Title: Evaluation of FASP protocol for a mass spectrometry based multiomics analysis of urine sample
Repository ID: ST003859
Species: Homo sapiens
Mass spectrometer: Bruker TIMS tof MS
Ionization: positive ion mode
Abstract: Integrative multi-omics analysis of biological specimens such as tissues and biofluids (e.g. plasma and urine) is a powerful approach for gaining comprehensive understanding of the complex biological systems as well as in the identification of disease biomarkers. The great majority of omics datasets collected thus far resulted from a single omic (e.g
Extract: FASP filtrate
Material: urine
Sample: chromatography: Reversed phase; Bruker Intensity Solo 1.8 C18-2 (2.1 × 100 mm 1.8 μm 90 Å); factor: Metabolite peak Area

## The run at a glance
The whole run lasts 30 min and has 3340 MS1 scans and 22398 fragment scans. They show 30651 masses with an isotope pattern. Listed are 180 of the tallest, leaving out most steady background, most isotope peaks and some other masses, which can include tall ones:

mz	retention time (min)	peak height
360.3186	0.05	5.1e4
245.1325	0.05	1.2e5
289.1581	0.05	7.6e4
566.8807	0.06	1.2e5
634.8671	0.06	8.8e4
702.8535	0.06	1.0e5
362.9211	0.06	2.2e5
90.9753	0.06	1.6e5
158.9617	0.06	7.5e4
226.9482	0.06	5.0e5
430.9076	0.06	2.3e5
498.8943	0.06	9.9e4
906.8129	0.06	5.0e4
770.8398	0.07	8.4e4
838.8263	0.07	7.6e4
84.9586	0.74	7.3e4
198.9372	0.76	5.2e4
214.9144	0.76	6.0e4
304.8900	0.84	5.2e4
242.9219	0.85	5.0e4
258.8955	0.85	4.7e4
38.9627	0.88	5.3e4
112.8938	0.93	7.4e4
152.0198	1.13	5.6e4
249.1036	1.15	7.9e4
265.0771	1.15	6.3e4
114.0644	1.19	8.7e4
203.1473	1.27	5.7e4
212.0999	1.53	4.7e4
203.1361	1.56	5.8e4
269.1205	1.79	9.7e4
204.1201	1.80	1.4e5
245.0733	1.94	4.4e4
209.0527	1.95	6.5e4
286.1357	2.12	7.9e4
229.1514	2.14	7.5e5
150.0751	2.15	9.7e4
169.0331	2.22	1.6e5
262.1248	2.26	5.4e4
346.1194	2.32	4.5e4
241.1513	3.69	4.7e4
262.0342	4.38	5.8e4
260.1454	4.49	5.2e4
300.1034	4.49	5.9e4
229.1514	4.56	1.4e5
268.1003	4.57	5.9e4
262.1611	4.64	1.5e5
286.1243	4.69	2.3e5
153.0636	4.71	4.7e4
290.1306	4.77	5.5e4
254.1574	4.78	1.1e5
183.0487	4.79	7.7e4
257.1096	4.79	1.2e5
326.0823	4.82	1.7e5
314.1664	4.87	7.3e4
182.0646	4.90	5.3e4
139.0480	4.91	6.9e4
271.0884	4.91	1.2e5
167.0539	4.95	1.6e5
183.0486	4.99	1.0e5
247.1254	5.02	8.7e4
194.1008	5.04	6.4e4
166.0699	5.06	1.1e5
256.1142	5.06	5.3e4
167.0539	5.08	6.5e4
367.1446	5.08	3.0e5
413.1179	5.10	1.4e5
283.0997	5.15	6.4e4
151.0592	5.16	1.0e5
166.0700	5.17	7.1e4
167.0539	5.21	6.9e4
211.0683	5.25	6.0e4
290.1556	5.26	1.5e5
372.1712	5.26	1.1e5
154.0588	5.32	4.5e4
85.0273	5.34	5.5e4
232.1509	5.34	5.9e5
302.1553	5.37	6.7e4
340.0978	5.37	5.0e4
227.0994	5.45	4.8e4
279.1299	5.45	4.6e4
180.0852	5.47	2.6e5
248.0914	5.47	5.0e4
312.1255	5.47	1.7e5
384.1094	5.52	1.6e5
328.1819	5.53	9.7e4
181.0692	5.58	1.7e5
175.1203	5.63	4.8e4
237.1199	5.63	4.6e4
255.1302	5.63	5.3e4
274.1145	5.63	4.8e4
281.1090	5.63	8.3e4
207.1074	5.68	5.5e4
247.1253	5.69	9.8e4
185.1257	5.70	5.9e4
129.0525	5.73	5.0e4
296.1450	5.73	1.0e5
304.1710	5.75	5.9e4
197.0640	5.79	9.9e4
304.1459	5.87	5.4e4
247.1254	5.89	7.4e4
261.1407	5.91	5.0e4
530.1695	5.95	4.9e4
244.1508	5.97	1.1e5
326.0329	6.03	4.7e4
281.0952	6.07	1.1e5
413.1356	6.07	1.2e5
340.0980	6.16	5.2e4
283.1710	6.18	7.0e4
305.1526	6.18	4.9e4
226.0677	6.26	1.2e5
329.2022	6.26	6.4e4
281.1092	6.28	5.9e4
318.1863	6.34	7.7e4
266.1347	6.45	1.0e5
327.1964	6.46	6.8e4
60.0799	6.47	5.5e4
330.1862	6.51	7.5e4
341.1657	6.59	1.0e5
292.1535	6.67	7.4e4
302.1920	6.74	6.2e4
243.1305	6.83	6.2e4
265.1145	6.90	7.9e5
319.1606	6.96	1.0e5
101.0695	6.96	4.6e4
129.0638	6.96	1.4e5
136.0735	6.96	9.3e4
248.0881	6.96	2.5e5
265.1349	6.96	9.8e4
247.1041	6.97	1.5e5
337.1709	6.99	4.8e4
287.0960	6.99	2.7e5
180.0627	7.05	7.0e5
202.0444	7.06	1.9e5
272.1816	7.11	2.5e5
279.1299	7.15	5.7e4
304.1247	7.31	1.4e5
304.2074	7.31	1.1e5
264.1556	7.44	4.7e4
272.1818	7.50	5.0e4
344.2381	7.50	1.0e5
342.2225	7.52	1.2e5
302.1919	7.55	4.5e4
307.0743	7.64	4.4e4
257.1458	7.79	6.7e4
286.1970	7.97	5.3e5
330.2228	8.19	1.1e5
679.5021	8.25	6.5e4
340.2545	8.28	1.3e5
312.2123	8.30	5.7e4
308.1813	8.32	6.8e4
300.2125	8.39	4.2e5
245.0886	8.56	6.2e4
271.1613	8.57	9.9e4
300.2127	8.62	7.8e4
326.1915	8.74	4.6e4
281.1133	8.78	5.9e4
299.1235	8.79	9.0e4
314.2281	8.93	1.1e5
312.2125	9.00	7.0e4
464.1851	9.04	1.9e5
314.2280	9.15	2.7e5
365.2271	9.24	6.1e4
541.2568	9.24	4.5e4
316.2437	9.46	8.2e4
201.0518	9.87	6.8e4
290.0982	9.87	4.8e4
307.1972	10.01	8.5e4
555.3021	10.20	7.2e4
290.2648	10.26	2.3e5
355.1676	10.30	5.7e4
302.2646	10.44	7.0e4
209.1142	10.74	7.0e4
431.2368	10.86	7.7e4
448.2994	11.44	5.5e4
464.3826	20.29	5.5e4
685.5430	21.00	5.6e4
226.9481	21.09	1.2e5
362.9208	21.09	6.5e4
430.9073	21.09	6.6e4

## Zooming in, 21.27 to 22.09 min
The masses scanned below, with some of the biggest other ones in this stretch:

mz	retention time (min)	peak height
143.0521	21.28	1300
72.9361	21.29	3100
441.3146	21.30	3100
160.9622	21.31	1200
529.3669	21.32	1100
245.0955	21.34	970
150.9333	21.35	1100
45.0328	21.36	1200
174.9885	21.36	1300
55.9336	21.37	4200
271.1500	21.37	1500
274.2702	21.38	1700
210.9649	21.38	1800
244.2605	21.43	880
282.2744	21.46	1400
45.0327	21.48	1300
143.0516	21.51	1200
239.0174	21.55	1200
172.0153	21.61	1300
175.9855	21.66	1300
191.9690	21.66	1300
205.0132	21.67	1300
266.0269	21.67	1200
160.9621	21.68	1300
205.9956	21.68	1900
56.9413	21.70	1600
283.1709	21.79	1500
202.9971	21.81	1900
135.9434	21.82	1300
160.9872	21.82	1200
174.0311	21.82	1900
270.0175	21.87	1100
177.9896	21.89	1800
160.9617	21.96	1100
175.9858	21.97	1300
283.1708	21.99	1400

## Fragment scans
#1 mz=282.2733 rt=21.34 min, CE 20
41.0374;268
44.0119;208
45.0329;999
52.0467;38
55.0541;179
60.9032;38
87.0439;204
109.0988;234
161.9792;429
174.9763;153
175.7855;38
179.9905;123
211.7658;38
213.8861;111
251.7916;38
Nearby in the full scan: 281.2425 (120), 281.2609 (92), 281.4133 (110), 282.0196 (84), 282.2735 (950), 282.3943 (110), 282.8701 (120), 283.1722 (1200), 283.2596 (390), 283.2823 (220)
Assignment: Low-mass fragments fit 55.0541 C4H7+, 45.0329 C2H5O+, 41.0374 C3H5+.

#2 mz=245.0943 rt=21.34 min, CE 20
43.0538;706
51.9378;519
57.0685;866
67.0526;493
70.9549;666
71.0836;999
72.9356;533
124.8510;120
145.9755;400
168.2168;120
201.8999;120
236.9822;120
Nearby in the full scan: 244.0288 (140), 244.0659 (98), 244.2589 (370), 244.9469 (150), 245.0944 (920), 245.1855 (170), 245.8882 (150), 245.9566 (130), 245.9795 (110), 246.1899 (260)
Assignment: Ranked ion formulas (unconfirmed): C18H13O+, score 0.65. Low-mass fragments fit 71.0836 C5H11+, 57.0685 C4H9+, 43.0538 C3H7+. The spectrum may be mixed.

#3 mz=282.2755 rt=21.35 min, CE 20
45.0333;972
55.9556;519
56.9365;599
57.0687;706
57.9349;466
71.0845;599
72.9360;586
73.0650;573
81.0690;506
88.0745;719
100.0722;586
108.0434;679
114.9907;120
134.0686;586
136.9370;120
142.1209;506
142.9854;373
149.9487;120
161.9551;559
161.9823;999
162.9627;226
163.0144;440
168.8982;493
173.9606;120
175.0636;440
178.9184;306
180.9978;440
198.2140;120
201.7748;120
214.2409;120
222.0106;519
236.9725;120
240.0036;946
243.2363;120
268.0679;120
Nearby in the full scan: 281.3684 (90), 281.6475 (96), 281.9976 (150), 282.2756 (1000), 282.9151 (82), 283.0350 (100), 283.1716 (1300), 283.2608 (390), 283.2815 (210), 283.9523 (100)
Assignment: Tentative composition C18H36NO+. This scan alone may not settle the call. Much of the strong signal is not assigned to this ion.

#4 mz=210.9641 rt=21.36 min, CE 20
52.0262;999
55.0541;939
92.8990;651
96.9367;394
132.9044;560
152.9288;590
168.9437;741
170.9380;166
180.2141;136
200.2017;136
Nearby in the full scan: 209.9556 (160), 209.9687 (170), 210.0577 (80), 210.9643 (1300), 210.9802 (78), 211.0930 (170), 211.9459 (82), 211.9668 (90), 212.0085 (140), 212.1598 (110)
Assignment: Likely inorganic or metal-containing ion. Confidence 0.65.

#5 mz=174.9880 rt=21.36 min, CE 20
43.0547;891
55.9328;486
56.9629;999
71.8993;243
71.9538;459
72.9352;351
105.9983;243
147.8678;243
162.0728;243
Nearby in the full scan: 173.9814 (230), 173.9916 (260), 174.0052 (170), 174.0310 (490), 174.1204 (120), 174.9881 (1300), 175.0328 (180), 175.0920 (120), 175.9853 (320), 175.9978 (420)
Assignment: Likely inorganic or metal-containing ion. Confidence 0.65.

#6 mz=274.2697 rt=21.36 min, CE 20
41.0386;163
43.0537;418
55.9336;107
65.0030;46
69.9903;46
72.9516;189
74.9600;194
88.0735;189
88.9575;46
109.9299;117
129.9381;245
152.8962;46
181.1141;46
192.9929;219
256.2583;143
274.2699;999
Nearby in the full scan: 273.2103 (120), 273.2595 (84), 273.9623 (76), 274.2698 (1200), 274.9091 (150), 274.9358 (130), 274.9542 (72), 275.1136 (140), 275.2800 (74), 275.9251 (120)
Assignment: Tentative composition C16H36NO2+. This scan alone may not settle the call.

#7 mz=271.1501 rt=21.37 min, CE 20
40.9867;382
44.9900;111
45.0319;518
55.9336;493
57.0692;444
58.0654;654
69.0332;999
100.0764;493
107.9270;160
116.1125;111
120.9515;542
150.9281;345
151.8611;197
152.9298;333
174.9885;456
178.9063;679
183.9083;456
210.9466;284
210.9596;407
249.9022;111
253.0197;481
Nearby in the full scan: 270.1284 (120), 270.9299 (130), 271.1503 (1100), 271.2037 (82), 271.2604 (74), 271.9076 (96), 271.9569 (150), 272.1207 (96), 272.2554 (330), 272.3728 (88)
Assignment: Low-mass fragments fit 58.0654 C3H8N+, 57.0692 C4H9+, 45.0319 C2H5O+.

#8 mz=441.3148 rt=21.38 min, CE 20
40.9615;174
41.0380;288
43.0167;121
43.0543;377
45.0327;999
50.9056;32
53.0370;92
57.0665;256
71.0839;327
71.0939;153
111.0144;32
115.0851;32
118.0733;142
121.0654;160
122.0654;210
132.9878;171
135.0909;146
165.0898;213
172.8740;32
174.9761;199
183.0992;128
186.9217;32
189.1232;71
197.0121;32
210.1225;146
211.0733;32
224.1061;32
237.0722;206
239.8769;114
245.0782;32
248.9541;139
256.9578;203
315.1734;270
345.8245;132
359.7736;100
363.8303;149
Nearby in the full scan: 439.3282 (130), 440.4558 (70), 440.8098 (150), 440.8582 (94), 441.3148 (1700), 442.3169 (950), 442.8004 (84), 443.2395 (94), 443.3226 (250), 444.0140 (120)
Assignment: Low-mass fragments fit 71.0839 C5H11+, 45.0327 C2H5O+, 43.0543 C3H7+, 43.0167 C2H3O+, 41.0380 C3H5+.

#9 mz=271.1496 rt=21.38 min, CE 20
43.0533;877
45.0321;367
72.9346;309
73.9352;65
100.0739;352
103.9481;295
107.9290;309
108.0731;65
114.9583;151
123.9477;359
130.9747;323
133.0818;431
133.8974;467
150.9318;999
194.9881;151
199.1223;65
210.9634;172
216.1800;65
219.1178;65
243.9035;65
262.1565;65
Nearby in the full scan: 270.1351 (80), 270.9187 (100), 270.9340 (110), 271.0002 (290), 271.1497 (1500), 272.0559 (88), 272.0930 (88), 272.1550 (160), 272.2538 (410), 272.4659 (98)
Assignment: Low-mass fragments fit 45.0321 C2H5O+, 43.0533 C3H7+.

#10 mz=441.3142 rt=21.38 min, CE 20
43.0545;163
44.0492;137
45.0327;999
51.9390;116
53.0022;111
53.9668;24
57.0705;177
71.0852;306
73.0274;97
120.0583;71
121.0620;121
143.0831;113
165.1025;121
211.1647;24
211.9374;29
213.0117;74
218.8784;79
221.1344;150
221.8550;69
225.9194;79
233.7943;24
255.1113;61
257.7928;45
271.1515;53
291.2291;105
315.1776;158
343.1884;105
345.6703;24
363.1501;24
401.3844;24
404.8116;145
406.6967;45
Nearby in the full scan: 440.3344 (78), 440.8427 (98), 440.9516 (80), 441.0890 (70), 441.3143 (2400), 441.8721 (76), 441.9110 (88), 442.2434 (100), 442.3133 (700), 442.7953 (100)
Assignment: Low-mass fragments fit 73.0274 C3H5O2+, 71.0852 C5H11+, 57.0705 C4H9+, 45.0327 C2H5O+, 44.0492 C2H6N+, 43.0545 C3H7+.

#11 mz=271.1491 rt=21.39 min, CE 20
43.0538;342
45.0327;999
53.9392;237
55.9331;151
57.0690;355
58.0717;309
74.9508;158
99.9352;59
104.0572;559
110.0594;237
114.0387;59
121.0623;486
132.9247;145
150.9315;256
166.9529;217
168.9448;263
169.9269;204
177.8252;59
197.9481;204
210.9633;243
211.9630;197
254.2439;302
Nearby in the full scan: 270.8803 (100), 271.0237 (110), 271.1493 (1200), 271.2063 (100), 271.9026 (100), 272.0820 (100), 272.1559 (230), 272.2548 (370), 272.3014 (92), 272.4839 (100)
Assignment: Low-mass fragments fit 57.0690 C4H9+, 45.0327 C2H5O+, 43.0538 C3H7+.

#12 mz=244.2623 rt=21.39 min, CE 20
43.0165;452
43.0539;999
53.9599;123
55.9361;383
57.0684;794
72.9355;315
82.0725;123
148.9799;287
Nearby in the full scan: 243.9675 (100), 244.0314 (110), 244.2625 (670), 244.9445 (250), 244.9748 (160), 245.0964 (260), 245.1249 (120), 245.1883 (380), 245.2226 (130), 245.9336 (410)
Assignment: Ranked ion formulas (unconfirmed): C15H34NO+, score 0.43. Low-mass fragments fit 57.0684 C4H9+, 43.0539 C3H7+, 43.0165 C2H3O+. The spectrum may be mixed.

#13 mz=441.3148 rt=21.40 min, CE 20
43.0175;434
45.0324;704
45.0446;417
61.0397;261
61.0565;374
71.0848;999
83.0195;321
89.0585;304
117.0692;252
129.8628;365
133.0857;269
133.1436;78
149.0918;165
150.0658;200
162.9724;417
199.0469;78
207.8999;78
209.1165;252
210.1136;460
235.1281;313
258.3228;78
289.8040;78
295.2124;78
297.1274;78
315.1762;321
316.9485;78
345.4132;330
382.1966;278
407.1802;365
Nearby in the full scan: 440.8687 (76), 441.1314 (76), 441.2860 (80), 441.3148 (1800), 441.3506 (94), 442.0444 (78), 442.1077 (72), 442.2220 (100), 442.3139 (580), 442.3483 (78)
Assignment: Low-mass fragments fit 133.1436 C5H17N4+, 89.0585 C4H9O2+, 71.0848 C5H11+, 45.0324 C2H5O+, 43.0175 C2H3O+.

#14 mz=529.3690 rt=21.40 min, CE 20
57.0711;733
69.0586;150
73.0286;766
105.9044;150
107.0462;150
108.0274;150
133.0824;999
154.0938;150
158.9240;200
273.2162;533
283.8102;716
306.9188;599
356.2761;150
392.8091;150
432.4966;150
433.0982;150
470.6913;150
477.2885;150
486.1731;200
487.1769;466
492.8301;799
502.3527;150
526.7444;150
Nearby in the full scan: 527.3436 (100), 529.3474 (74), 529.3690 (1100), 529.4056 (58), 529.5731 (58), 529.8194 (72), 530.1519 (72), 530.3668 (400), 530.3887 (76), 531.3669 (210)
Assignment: Low-mass fragments fit 73.0286 C3H5O2+, 57.0711 C4H9+.

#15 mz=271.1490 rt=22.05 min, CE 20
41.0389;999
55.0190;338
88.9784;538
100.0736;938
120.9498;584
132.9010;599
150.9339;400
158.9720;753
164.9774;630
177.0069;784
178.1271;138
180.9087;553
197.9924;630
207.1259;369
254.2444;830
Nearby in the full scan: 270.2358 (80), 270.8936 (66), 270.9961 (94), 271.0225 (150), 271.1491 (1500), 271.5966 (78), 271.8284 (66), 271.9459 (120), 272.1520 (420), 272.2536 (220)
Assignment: Low-mass fragments fit 55.0190 C3H3O+, 41.0389 C3H5+.

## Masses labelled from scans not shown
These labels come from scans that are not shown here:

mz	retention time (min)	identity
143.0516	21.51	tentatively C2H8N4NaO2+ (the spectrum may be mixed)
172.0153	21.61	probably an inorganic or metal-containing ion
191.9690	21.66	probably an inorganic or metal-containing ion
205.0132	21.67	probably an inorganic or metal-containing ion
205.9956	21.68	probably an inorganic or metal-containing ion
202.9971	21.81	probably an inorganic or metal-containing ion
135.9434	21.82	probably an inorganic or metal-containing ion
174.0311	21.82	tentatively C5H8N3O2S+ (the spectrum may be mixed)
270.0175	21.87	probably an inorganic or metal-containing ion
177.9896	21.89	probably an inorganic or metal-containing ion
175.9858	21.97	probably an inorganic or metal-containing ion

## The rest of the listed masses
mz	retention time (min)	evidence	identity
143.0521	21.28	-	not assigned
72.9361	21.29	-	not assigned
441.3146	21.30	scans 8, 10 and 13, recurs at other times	not assigned (perhaps background, or a peak's tail)
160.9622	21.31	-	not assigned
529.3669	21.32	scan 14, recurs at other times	not assigned (perhaps background, or a peak's tail)
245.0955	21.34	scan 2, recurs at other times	not assigned (perhaps background, or a peak's tail)
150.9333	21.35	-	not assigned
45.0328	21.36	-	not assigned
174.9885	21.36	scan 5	probably an inorganic or metal-containing ion
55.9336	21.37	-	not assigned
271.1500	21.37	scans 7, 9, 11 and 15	not assigned
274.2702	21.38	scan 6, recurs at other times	tentatively C16H36NO2+ (perhaps background, or a peak's tail)
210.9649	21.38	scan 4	probably an inorganic or metal-containing ion
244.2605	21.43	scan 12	not assigned
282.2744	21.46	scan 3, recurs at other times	tentatively C18H36NO+ (the spectrum may be mixed) (perhaps background, or a peak's tail)
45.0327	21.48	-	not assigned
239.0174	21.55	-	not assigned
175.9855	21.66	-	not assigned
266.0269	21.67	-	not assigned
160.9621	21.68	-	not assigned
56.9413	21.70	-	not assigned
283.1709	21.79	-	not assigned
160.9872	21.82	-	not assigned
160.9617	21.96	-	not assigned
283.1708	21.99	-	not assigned